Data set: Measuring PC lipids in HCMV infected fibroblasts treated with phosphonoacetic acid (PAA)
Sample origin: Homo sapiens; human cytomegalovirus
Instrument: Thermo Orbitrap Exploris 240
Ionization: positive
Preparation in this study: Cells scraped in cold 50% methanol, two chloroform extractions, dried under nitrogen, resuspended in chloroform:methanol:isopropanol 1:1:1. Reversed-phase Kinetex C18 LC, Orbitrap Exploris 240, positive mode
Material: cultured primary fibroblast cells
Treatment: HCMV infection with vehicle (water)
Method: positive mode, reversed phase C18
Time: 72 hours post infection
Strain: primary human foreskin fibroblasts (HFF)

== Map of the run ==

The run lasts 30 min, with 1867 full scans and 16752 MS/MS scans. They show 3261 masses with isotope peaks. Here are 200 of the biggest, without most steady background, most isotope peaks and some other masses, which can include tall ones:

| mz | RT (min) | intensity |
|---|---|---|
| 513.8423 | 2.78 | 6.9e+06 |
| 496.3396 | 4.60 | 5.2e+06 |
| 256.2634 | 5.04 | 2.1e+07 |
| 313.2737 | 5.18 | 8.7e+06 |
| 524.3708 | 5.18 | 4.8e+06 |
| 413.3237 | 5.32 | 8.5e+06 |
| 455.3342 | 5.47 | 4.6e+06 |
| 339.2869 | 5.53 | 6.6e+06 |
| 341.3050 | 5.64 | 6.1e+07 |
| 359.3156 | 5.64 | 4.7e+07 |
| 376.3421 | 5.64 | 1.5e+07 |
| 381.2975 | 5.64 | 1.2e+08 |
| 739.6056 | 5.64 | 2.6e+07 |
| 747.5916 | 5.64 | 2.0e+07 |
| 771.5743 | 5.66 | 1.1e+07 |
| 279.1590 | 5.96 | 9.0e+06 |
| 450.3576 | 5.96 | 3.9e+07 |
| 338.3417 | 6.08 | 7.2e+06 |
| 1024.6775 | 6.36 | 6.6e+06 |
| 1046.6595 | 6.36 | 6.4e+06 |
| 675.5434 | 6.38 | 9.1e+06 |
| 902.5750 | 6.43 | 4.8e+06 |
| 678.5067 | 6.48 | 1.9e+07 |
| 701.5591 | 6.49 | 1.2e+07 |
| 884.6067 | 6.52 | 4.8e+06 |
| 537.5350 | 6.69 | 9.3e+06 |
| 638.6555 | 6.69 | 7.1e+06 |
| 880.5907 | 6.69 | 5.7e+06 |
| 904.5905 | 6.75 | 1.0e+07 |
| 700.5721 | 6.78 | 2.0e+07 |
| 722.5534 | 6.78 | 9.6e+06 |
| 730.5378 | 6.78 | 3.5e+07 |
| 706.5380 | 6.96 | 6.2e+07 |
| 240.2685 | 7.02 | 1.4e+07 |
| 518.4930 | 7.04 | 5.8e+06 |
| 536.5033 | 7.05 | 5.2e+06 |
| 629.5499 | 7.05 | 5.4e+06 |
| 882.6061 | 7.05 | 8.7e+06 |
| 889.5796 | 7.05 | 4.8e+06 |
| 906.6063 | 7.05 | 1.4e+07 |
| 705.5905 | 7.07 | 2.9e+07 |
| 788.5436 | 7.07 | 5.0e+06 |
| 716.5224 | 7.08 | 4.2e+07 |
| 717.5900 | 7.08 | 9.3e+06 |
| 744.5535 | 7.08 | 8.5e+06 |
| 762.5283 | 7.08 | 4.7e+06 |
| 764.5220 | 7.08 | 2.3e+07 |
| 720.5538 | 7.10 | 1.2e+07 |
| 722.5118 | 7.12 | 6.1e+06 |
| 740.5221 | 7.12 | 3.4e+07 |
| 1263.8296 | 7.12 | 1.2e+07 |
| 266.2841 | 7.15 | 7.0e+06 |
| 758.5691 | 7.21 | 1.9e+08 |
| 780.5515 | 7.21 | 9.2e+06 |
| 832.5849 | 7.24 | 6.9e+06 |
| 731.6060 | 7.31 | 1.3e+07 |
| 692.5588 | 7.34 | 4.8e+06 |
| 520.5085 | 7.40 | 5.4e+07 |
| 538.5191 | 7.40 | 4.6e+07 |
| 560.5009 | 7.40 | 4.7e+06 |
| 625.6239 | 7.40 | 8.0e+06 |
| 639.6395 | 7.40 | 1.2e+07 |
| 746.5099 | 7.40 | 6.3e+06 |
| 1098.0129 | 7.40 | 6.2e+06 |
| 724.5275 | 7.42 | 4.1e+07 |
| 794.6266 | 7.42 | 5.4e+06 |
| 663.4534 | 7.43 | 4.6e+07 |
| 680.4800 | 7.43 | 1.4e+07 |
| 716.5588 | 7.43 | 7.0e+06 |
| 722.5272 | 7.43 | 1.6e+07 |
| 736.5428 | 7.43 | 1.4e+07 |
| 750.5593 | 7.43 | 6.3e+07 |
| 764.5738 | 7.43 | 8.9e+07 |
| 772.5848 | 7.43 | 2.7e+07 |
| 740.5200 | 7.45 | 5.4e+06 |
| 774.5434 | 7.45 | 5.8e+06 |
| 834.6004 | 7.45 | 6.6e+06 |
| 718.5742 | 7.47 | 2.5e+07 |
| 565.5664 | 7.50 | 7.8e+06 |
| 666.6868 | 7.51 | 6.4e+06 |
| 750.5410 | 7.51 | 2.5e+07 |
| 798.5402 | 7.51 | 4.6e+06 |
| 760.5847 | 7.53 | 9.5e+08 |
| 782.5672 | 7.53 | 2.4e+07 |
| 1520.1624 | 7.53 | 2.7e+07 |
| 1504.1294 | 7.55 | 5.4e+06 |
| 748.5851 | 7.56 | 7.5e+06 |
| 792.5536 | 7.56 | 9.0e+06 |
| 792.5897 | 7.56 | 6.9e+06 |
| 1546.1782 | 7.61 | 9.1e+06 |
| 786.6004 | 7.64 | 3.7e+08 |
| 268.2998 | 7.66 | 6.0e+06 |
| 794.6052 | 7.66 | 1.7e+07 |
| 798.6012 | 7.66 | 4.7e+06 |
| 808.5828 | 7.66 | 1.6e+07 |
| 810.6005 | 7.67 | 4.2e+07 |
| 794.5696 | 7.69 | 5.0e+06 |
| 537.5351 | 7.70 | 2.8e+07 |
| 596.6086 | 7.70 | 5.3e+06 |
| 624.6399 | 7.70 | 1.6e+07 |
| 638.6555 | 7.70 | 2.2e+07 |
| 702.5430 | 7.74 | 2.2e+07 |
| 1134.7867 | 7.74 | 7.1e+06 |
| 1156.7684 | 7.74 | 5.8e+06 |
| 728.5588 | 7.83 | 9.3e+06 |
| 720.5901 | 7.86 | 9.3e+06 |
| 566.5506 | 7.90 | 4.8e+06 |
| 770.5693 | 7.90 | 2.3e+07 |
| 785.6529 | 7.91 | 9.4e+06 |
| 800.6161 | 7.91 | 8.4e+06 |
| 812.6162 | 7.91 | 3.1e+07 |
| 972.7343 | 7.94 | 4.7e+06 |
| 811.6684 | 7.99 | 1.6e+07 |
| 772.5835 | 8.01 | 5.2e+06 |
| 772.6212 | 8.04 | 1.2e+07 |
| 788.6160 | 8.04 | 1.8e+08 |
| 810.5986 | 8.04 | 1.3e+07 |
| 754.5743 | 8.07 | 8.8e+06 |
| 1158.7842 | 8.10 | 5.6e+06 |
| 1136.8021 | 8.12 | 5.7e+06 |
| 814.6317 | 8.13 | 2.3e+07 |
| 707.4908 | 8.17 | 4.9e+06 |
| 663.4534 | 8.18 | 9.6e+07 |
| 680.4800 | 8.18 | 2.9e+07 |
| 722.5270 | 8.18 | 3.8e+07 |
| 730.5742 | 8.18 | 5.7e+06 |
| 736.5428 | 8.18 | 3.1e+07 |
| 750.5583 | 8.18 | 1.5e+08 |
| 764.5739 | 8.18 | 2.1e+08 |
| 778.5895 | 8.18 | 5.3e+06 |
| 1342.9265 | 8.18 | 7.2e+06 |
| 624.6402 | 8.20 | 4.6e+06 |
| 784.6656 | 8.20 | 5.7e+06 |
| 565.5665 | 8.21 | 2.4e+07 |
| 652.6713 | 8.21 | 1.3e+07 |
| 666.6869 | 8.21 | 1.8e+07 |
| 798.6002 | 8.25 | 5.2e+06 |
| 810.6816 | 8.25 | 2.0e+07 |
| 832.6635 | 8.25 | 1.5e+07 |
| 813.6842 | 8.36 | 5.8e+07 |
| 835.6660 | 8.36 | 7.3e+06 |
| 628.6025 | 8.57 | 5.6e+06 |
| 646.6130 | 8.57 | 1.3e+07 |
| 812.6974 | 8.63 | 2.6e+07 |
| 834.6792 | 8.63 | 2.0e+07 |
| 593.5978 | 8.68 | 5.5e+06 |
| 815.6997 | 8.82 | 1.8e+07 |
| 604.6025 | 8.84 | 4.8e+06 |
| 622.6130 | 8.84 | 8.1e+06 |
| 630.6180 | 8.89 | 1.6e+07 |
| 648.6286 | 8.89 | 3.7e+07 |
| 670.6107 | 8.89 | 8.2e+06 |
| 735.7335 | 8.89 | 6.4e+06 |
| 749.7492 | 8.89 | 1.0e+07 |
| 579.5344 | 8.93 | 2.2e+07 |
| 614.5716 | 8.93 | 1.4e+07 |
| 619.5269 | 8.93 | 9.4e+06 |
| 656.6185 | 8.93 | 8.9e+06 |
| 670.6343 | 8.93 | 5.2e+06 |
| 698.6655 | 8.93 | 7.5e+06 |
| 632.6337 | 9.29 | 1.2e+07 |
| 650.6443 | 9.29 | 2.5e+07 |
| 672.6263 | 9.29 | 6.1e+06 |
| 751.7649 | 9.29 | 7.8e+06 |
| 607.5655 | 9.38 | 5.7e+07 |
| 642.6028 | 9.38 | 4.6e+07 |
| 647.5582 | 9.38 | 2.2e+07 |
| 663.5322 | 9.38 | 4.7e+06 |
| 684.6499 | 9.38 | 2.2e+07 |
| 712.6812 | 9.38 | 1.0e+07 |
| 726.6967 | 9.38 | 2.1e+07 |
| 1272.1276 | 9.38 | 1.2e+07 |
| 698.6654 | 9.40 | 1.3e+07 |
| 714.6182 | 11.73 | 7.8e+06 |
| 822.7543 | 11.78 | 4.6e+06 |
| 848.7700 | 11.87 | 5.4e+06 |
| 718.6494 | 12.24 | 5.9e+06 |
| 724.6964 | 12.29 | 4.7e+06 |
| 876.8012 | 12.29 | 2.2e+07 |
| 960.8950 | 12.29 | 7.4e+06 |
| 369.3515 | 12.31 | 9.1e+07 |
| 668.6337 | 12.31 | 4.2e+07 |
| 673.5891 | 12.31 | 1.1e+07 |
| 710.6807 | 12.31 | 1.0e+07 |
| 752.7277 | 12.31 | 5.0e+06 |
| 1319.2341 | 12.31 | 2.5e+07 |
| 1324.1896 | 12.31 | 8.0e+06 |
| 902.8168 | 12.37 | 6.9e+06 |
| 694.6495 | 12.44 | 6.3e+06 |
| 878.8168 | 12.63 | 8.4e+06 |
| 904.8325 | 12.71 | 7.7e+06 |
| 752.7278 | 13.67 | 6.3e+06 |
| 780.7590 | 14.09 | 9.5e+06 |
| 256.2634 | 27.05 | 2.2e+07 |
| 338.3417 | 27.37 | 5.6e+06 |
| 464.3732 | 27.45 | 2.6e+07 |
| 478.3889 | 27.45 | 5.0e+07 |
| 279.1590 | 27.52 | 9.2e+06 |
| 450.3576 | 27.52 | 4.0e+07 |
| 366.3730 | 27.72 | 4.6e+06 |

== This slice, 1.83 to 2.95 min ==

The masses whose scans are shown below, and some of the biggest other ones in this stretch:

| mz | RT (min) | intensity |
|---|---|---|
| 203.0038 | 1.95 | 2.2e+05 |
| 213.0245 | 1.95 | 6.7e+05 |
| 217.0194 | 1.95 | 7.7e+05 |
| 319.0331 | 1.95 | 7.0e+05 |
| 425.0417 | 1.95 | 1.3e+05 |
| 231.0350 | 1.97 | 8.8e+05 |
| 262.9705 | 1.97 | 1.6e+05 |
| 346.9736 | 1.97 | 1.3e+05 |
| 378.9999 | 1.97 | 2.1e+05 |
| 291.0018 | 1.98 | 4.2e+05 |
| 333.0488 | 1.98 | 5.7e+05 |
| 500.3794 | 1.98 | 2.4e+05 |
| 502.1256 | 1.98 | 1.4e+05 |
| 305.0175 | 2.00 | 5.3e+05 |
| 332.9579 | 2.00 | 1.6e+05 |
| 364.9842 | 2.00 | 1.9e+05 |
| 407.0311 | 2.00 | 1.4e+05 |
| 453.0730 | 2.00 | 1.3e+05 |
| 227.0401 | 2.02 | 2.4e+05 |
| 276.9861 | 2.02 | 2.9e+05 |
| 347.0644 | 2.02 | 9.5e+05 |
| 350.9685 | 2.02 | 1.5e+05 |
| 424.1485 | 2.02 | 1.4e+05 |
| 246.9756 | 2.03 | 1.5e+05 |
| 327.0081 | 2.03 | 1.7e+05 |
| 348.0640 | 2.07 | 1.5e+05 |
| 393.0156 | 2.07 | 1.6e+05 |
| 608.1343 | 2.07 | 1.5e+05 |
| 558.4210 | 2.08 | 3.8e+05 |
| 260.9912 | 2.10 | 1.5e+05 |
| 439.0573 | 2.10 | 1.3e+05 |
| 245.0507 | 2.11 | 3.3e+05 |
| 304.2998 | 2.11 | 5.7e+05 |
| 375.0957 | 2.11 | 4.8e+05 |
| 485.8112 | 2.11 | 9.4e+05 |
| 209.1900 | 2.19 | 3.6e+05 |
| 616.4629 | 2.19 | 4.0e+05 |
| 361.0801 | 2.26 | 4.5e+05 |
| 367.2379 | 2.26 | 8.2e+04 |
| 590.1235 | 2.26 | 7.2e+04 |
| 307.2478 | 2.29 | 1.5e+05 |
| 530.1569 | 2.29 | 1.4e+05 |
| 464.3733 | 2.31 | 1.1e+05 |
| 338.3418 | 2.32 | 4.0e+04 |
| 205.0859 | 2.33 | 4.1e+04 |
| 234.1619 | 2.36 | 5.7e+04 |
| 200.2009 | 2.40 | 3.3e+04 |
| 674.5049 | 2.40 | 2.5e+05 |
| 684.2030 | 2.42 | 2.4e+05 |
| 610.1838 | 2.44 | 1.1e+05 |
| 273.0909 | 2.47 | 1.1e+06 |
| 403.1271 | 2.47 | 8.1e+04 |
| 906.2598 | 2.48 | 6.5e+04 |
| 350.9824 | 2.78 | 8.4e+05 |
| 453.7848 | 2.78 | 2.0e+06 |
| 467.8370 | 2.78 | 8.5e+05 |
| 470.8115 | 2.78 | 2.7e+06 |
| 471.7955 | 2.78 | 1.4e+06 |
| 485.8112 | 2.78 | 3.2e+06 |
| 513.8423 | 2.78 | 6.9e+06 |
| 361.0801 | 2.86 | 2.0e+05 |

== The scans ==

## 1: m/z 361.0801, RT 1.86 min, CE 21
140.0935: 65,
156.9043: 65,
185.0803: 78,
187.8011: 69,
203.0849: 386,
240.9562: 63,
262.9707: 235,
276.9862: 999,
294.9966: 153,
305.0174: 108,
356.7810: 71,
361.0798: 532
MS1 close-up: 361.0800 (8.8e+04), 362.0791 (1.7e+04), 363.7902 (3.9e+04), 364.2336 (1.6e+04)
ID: Reads as metal adduct ion. (p = 0.65)

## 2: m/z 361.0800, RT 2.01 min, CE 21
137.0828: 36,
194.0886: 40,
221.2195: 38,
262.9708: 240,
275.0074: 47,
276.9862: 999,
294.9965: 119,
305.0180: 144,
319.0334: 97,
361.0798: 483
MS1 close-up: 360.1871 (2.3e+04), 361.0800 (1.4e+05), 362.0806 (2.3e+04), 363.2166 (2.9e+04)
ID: Reads as metal adduct ion. (p = 0.65)

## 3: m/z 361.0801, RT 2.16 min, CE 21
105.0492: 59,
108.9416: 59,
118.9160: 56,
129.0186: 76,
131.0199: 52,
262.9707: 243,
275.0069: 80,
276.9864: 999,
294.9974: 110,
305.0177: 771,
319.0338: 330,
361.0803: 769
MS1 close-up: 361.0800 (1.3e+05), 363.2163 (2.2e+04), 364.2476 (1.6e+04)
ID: Reads as metal adduct ion. (p = 0.75)

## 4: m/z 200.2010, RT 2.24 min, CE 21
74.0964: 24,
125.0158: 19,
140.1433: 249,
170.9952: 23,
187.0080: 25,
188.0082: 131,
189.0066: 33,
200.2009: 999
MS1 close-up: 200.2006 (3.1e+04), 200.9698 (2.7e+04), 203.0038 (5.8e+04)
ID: Ion formula C12H26NO+; adduct and structure open. A better scan would help confirm this. (p = 0.96).
Assigned peaks:
- 200.2009 = C12H26NO+ precursor
- 140.1433 = C9H18N+ (loss of C3H8O)
- 74.0964 = C4H12N+

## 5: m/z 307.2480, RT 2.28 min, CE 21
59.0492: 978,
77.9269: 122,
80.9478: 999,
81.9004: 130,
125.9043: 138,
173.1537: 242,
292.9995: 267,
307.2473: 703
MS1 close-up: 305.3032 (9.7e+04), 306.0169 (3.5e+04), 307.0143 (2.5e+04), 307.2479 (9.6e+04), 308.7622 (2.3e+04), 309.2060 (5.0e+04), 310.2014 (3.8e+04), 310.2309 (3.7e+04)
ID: Not annotated.

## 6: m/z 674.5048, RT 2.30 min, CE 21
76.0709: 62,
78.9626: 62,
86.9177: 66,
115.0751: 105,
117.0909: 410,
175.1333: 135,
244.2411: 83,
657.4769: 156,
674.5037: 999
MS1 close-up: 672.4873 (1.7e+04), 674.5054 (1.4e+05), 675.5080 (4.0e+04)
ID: [M+NH4]+ of C33H68O12, probably PPG (11), CC(O)COC(C)COC(C)COC(C)COC(C)COC(C)COC(C)COC(C)COC(C)COC(C)COC(C)CO. (p = 0.82).
Assigned peaks:
- 674.5037 = C33H72NO12+ precursor
- 657.4769 = C33H69O12+ (loss of NH3)
- 175.1333 = C9H19O3+
- 117.0909 = C6H13O2+
- 115.0751 = C6H11O2+
Chance of each structure for C33H68O12 [M+NH4]+:
- PPG (11), CC(O)COC(C)COC(C)COC(C)COC(C)COC(C)COC(C)COC(C)COC(C)COC(C)COC(C)CO: 0.82
- not listed: 0.18

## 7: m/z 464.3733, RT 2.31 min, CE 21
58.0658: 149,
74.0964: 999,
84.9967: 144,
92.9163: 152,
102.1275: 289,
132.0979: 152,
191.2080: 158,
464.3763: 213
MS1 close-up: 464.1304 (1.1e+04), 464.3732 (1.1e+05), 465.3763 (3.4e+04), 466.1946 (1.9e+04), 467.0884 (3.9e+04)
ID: Best ion formula, uncertain: C28H50NO4+. (p = 0.74).
Assigned peaks:
- 464.3763 = C28H50NO4+ precursor
- 102.1275 = C6H16N+
- 74.0964 = C4H12N+
- 58.0658 = C3H8N+

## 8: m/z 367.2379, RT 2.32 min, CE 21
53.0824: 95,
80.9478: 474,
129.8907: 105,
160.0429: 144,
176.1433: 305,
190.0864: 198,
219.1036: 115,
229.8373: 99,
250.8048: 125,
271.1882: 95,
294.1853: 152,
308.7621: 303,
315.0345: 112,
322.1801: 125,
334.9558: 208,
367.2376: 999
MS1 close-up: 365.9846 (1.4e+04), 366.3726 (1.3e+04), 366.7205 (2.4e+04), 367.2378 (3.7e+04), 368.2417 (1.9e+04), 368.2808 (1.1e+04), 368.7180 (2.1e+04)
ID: [M+H]+ of C23H30N2O2, probably 2-Benzyl-2-dimethylamino-1-(4-morpholinophenyl)-1-butanone, CCC(Cc1ccccc1)(C(=O)c1ccc(N2CCOCC2)cc1)N(C)C.

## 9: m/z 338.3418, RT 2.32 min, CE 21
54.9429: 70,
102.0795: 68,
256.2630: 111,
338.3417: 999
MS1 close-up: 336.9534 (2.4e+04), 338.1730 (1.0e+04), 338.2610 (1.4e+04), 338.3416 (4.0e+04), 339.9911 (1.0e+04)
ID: Best ion formula, uncertain: C22H44NO+.

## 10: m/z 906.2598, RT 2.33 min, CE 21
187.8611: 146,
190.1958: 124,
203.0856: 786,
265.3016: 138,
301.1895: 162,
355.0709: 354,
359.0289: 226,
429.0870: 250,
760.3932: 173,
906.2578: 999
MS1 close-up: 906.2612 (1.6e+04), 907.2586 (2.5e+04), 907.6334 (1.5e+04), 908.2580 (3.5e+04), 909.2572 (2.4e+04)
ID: Reads as siloxane background ion. (p = 0.95)

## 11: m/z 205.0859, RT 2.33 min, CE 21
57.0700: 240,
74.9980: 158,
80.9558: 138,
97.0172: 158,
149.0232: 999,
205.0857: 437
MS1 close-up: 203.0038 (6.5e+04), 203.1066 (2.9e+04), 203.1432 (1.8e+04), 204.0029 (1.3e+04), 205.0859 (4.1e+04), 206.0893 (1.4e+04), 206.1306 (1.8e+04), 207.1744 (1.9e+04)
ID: Neutral losses: C4H8 to 149.0232.

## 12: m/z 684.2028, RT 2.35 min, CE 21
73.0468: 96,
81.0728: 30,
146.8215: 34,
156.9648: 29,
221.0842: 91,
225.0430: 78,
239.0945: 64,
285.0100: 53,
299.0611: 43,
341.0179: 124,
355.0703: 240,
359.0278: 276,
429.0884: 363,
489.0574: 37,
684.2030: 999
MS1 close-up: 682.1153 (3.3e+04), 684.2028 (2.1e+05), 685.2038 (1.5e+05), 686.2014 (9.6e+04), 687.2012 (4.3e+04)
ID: Reads as siloxane background ion. (p = 0.95)

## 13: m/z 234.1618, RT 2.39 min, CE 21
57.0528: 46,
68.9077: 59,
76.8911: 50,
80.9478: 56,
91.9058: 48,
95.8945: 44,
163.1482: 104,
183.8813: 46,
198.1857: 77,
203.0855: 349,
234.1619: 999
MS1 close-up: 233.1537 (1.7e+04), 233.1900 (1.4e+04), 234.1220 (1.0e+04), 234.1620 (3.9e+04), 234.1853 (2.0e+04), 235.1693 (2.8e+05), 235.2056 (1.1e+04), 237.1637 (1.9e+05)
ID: Neutral losses: HCl to 198.1857.

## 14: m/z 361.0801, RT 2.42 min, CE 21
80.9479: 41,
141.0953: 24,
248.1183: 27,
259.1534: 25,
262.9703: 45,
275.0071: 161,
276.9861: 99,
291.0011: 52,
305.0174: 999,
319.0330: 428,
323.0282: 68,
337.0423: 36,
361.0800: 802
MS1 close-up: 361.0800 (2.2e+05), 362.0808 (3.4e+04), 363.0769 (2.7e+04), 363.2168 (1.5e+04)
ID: Reads as metal adduct ion. (p = 0.75)

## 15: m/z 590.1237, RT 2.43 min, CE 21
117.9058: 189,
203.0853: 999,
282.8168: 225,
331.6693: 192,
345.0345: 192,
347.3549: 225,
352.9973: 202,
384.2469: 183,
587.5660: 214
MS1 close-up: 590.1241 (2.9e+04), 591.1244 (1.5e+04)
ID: Not annotated.

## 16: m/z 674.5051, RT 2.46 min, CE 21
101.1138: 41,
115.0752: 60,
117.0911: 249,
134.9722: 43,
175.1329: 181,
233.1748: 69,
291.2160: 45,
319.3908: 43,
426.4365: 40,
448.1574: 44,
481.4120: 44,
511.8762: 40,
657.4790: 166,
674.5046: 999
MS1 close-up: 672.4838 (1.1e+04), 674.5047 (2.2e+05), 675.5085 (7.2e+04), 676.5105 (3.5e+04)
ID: [M+NH4]+ of C33H68O12; a weak lead is PPG (11), CC(O)COC(C)COC(C)COC(C)COC(C)COC(C)COC(C)COC(C)COC(C)COC(C)COC(C)CO or something close to it. (p = 0.58).
Assigned peaks:
- 674.5046 = C33H72NO12+ precursor
- 657.4790 = C33H69O12+ (loss of NH3)
- 291.2160 = C15H31O5+
- 233.1748 = C12H25O4+
- 175.1329 = C9H19O3+
- 117.0911 = C6H13O2+
- 115.0752 = C6H11O2+
Chance of each structure for C33H68O12 [M+NH4]+:
- PPG (11), CC(O)COC(C)COC(C)COC(C)COC(C)COC(C)COC(C)COC(C)COC(C)COC(C)COC(C)CO: 0.34
- not listed: 0.66

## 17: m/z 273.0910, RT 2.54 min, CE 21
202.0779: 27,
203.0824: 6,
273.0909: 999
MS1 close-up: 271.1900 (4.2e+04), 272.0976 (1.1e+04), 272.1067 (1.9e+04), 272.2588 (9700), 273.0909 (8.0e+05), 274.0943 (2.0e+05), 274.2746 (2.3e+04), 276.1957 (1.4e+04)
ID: Best ion formula, uncertain: C19H13O2+. (p = 0.81).
Assigned peaks:
- 273.0909 = C19H13O2+ precursor
- 202.0779 = C16H10+•

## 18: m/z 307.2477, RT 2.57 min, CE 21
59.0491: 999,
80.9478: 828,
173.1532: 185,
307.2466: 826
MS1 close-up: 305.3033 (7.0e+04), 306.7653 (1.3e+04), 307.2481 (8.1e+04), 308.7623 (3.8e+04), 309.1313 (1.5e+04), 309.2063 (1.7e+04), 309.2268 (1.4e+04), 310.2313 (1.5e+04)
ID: Likely formula C16H34O5 ([M+H]+, ion C16H35O5+). A better scan would help confirm this. (p = 0.90).
Assigned peaks:
- 307.2466 = C16H35O5+ precursor
- 173.1532 = C10H21O2+
- 59.0491 = C3H7O+
Chance of each structure for C16H34O5 [M+H]+:
- 3-[3-[3-(3-butoxypropoxy)propoxy]propoxy]propan-1-ol, CCCCOCCCOCCCOCCCOCCCO: 0.28
- CCCCOCC(C)OCC(C)OCC(C)OCC(C)O: 0.20
- 2-[2-[2-(2-butoxypropoxy)propoxy]propoxy]propan-1-ol, CCCCOC(C)COC(C)COC(C)COC(C)CO: 0.05
- not listed: 0.47

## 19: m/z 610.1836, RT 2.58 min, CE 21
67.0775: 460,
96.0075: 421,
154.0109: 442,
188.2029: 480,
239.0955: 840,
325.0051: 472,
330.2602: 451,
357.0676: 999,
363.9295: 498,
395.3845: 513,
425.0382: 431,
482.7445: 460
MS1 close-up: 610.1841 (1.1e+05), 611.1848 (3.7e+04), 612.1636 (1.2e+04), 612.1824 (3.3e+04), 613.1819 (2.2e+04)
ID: Reads as siloxane background ion. A better scan would help confirm this. (p = 0.93)

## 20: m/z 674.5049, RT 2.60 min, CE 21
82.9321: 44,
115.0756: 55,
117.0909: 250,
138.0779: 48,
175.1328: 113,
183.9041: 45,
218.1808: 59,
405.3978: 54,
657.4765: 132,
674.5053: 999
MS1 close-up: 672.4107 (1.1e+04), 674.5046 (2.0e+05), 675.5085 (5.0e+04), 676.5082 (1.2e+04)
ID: [M+NH4]+ of C33H68O12, probably PPG (11), CC(O)COC(C)COC(C)COC(C)COC(C)COC(C)COC(C)COC(C)COC(C)COC(C)COC(C)CO. A better scan would help confirm this. (p = 0.76).
Assigned peaks:
- 674.5053 = C33H72NO12+ precursor
- 657.4765 = C33H69O12+ (loss of NH3)
- 175.1328 = C9H19O3+
- 117.0909 = C6H13O2+
- 115.0756 = C6H11O2+
Chance of each structure for C33H68O12 [M+NH4]+:
- PPG (11), CC(O)COC(C)COC(C)COC(C)COC(C)COC(C)COC(C)COC(C)COC(C)COC(C)COC(C)CO: 0.76
- not listed: 0.24

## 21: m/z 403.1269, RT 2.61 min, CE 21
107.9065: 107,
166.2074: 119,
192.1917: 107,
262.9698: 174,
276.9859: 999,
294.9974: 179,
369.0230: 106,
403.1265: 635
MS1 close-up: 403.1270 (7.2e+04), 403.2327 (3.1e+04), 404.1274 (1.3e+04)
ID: Reads as metal adduct ion. (p = 0.58)

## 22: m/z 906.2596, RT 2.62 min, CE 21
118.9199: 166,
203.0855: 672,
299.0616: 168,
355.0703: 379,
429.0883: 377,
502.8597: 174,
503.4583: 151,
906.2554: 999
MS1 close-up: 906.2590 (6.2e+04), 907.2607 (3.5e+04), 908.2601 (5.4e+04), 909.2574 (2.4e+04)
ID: Reads as siloxane background ion. (p = 0.95)

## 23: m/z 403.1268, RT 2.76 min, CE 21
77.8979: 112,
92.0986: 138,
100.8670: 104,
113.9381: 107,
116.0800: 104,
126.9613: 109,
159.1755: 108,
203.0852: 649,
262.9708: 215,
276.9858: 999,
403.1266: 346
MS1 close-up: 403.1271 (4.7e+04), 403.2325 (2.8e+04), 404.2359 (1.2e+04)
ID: Ranked ion formulas (unconfirmed): C22H28BrO2+, score 0.30.

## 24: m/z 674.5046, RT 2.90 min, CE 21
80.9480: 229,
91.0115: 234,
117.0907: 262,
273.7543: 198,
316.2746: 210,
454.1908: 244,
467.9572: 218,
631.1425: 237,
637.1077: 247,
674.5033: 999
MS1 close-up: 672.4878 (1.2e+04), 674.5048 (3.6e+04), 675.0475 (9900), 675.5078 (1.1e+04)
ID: Ion formula C33H72NO12+; adduct and structure open. A better scan would help confirm this. Much of the strong signal is not assigned to this ion.

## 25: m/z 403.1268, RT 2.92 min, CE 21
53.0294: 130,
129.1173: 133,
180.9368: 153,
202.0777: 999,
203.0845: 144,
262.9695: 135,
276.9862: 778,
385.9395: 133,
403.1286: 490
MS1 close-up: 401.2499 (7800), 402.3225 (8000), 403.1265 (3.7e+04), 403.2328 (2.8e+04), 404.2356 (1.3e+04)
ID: Ranked ion formulas (unconfirmed): C22H28BrO2+, score 0.26; C16H24N2O8P+, score 0.12.

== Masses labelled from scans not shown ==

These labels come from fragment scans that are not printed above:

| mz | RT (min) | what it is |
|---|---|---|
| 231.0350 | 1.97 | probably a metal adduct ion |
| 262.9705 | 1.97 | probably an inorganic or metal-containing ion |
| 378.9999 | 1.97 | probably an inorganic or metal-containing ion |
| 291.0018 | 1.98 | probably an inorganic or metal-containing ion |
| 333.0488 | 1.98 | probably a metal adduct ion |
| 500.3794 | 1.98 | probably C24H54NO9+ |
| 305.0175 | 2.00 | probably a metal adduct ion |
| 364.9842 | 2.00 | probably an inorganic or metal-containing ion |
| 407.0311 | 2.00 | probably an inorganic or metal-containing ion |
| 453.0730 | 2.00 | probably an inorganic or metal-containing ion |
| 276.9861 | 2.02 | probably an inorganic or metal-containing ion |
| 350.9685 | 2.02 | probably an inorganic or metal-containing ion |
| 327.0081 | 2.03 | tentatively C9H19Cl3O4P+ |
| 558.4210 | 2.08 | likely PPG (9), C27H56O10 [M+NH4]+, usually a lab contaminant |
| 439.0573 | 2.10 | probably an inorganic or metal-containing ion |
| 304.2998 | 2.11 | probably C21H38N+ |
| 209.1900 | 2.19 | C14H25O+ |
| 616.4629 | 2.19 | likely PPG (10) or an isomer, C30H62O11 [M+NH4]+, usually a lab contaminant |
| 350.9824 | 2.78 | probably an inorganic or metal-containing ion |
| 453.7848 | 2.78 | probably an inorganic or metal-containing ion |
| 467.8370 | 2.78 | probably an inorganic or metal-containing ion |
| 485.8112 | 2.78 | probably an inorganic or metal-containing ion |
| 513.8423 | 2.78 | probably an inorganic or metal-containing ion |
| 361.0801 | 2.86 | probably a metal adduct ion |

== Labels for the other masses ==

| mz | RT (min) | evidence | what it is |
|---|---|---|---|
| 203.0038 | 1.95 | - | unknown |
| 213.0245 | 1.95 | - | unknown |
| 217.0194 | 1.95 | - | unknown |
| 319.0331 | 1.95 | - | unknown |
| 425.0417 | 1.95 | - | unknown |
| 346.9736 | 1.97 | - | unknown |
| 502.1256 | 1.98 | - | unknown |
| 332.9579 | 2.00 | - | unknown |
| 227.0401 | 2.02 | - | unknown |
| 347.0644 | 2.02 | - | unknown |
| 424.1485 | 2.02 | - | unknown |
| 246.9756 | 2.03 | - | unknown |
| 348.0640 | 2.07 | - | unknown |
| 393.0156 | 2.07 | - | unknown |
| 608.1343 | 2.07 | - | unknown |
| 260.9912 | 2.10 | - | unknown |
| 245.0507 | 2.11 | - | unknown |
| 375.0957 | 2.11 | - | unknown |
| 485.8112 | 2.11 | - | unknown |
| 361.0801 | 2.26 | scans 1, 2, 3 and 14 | probably a metal adduct ion |
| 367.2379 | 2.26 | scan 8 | likely 2-Benzyl-2-dimethylamino-1-(4-morpholinophenyl)-1-butanone, C23H30N2O2 [M+H]+, usually a lab contaminant |
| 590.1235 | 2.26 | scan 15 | unknown |
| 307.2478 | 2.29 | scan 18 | probably C16H34O5 [M+H]+ |
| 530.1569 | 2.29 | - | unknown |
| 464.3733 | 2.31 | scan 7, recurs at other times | tentatively C28H50NO4+ (perhaps background, or a peak's tail) |
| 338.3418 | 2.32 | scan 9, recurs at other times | tentatively C22H44NO+ (perhaps background, or a peak's tail) |
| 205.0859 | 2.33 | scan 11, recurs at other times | unknown (perhaps background, or a peak's tail) |
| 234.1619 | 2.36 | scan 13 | unknown |
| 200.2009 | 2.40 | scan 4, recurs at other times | probably C12H26NO+ (perhaps background, or a peak's tail) |
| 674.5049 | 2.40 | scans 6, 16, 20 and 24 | likely PPG (11), C33H68O12 [M+NH4]+, usually a lab contaminant |
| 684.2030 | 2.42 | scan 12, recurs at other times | probably a siloxane background ion (perhaps background, or a peak's tail) |
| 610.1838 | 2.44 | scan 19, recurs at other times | probably a siloxane background ion (perhaps background, or a peak's tail) |
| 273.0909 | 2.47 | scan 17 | tentatively C19H13O2+ |
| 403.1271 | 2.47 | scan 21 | probably a metal adduct ion |
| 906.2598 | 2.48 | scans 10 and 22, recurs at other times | probably a siloxane background ion (perhaps background, or a peak's tail) |
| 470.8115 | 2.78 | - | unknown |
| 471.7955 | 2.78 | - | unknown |